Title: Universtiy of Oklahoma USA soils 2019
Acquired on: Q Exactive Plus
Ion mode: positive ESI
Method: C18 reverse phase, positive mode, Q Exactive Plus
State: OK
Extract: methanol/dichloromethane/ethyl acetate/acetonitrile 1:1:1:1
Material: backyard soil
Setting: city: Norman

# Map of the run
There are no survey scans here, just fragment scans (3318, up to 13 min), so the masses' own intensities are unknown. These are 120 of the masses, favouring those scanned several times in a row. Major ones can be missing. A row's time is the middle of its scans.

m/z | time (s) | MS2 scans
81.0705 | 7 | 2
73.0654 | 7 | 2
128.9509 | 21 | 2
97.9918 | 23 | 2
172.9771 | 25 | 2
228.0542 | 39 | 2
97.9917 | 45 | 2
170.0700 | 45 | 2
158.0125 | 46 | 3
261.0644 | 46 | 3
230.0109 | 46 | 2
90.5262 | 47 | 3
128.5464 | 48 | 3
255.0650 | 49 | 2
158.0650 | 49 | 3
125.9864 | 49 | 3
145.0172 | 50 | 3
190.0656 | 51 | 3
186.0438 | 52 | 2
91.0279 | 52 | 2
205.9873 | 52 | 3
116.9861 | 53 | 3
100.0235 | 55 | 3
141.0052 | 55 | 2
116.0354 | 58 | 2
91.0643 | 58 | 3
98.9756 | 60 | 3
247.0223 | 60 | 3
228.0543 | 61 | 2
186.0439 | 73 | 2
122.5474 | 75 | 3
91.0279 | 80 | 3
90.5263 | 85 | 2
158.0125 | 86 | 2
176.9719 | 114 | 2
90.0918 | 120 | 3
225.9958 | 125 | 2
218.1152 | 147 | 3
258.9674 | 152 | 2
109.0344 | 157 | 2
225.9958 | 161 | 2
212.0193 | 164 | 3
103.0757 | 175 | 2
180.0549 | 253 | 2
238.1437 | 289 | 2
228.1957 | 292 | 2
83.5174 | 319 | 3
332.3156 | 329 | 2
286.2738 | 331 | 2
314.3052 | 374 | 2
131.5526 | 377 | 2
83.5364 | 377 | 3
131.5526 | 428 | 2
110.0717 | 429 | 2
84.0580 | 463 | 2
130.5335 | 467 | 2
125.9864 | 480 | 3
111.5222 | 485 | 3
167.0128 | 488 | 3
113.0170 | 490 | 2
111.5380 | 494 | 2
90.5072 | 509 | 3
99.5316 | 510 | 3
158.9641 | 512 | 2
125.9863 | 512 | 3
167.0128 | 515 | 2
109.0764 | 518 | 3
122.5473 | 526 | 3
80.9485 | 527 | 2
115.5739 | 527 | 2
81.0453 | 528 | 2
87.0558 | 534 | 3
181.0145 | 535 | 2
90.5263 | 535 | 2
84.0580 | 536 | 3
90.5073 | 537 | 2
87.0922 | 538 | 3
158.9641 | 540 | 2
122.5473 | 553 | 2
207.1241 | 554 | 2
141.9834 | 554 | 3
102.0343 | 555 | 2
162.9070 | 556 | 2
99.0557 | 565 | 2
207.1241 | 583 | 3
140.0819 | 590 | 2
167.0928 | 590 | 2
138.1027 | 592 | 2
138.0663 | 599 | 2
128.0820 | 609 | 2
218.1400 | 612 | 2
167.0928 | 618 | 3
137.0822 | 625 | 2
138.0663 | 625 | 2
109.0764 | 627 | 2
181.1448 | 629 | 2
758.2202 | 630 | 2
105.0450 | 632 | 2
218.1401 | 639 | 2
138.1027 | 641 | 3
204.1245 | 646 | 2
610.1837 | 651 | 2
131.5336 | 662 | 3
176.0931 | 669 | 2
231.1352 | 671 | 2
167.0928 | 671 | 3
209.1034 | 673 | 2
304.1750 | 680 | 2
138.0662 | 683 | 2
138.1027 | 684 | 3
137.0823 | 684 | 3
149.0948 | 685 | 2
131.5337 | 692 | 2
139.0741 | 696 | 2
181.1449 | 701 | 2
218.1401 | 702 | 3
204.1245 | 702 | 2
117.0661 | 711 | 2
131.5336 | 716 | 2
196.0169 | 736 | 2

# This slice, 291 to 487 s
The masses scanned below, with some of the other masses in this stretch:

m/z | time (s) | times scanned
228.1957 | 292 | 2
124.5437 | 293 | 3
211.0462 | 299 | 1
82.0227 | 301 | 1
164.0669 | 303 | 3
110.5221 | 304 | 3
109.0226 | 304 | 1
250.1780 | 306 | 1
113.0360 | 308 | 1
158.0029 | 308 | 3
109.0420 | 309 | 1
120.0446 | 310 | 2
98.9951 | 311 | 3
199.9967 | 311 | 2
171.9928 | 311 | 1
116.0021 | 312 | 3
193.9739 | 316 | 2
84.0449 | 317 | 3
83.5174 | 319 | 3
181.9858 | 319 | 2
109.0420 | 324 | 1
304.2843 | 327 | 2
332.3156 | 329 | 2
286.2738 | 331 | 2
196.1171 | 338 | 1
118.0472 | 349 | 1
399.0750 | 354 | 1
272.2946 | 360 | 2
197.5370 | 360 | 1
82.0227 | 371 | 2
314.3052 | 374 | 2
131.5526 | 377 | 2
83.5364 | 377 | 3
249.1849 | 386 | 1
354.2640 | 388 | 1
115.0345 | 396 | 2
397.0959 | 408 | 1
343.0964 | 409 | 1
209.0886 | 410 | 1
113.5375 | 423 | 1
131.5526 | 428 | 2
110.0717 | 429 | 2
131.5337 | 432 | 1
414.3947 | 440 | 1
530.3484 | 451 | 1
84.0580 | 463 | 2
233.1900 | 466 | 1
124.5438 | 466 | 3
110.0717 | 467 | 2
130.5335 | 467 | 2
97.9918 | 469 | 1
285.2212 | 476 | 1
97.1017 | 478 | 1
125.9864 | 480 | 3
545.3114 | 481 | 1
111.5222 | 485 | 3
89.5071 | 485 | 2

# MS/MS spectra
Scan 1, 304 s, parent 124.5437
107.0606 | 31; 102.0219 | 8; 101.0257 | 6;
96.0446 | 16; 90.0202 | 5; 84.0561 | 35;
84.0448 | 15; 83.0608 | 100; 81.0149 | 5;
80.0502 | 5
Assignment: No confident match or formula.

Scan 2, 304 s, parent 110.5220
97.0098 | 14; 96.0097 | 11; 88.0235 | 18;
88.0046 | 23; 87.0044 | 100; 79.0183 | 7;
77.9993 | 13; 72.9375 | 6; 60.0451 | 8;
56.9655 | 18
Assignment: Unassigned.

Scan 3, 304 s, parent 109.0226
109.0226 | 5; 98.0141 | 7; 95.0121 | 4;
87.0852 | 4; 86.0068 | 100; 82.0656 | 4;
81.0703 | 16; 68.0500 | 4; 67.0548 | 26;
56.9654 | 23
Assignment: No confident match or formula.

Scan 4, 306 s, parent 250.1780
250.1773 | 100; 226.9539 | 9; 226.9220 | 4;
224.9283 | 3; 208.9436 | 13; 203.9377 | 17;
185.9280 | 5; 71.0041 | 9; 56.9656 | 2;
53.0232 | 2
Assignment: Likely inorganic or metal-containing ion.

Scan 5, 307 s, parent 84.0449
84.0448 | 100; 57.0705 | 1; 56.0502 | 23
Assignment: C4H6NO+; most likely C4H5NO as [M+H]+. No structure assigned. This scan alone may not settle the call.
Fragment ions: 56.0502 C3H6N+ (CO lost); 84.0448 C4H6NO+ (precursor)

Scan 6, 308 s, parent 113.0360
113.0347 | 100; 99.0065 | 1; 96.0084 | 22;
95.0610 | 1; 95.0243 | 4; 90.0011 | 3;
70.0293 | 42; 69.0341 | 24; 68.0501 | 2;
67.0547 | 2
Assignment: [M+H]+ of C4H4N2O2; best candidate, uncertain: Uracil, O=c1cc[nH]c(=O)[nH]1.
Structure candidates for C4H4N2O2 [M+H]+, most likely first: 52% Uracil, O=c1cc[nH]c(=O)[nH]1; 48% other
Fragment ions: 70.0293 C3H4NO+ (HNCO lost); 95.0243 C4H3N2O+ (H2O lost); 96.0084 C4H2NO2+ (NH3 lost); 113.0347 C4H5N2O2+ (precursor)

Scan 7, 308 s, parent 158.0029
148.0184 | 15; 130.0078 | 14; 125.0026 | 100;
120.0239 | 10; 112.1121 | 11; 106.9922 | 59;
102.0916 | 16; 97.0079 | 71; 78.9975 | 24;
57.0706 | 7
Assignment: Precursor loses CO to 130.0078.

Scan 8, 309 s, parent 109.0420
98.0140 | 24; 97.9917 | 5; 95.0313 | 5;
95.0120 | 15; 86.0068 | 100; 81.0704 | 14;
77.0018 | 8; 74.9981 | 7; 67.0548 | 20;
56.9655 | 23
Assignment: No confident match or formula.

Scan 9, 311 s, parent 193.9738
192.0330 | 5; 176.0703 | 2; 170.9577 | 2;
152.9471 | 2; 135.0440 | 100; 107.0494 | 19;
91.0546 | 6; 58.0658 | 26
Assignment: Unknown.

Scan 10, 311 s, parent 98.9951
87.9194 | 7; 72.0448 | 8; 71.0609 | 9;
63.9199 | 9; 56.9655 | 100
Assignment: Likely inorganic or metal-containing ion. This scan alone may not settle the call.

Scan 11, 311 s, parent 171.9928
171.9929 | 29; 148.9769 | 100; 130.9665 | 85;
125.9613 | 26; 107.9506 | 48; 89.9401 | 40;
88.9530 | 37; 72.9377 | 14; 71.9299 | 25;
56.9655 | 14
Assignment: Likely inorganic or metal-containing ion.

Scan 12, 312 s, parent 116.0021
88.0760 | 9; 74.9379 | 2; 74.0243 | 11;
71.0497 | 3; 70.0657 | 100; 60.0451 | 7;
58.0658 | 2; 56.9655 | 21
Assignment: Not annotated.

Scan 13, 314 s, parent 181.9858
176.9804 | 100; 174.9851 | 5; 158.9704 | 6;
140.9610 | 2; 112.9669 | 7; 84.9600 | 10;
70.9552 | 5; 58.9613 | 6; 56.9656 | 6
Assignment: Likely inorganic or metal-containing ion.

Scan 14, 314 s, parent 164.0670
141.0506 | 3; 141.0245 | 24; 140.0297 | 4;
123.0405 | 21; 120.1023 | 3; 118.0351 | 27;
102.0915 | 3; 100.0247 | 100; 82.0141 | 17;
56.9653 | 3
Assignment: Likely magnesium adduct ion: MgC6H10N3O+.

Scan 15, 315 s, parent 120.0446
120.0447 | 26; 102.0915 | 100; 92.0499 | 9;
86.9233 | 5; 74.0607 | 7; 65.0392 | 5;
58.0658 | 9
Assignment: By mass alone: 92.0499 C6H6N+, 65.0392 C5H5+, 58.0658 C3H8N+.

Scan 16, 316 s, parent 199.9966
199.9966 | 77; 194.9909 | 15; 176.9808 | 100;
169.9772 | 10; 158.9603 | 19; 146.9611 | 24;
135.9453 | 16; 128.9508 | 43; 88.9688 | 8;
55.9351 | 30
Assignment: Likely inorganic or metal-containing ion.

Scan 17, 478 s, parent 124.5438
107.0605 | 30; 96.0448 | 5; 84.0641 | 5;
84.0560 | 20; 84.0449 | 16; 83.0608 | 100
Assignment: Not annotated.

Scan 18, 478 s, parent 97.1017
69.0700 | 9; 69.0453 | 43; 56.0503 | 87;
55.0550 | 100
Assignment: Ion formula C7H13+; adduct and structure open. This scan alone may not settle the call.

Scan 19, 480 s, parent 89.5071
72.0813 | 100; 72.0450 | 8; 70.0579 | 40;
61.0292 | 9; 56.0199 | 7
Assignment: No annotation.

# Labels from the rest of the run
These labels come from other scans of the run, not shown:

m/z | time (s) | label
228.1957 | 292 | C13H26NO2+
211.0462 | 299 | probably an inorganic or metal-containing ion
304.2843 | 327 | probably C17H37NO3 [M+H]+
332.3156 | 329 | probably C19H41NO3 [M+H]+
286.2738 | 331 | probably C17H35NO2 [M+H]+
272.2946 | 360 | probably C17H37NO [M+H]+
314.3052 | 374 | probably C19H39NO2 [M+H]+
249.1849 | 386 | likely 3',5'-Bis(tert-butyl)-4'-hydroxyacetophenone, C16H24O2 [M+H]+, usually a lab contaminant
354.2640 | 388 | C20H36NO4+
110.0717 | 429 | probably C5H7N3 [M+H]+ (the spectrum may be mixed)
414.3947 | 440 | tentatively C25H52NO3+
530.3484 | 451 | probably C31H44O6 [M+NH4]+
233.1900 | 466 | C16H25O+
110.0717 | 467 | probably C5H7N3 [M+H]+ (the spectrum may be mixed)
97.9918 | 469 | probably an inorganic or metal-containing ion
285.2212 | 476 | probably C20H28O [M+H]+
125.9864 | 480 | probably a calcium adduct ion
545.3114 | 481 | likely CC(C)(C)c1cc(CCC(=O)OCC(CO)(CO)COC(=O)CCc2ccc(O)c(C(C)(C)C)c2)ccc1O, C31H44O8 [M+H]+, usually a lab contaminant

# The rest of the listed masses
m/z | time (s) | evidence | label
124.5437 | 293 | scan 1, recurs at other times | unassigned (perhaps background, or a peak's tail)
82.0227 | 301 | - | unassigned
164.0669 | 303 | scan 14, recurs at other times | probably a magnesium adduct ion (perhaps background, or a peak's tail)
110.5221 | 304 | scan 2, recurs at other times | unassigned (perhaps background, or a peak's tail)
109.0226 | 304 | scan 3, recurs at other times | unassigned (perhaps background, or a peak's tail)
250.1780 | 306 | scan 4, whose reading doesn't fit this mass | unassigned
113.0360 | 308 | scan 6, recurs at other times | tentatively Uracil, C4H4N2O2 [M+H]+ (perhaps background, or a peak's tail)
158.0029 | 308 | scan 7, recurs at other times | unassigned (perhaps background, or a peak's tail)
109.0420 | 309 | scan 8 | unassigned
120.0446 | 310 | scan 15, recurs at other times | unassigned (perhaps background, or a peak's tail)
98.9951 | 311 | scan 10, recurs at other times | probably an inorganic or metal-containing ion (perhaps background, or a peak's tail)
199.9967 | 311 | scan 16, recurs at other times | probably an inorganic or metal-containing ion (perhaps background, or a peak's tail)
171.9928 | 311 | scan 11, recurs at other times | probably an inorganic or metal-containing ion (perhaps background, or a peak's tail)
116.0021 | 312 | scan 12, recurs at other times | unassigned (perhaps background, or a peak's tail)
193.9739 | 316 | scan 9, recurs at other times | unassigned (perhaps background, or a peak's tail)
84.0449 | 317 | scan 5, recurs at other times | probably C4H5NO [M+H]+ (perhaps background, or a peak's tail)
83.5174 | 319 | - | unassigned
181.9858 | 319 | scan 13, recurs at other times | probably an inorganic or metal-containing ion (perhaps background, or a peak's tail)
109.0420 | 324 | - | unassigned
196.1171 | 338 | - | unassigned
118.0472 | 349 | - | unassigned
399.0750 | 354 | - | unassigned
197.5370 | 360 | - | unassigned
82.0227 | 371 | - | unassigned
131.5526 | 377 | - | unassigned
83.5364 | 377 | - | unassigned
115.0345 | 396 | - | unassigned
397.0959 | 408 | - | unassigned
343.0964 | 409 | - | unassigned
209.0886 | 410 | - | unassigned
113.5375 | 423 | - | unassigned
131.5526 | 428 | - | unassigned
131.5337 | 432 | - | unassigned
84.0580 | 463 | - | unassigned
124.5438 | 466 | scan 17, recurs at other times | unassigned (perhaps background, or a peak's tail)
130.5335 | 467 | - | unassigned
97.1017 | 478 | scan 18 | probably C7H13+
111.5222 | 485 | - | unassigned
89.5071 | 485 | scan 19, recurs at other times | unassigned (perhaps background, or a peak's tail)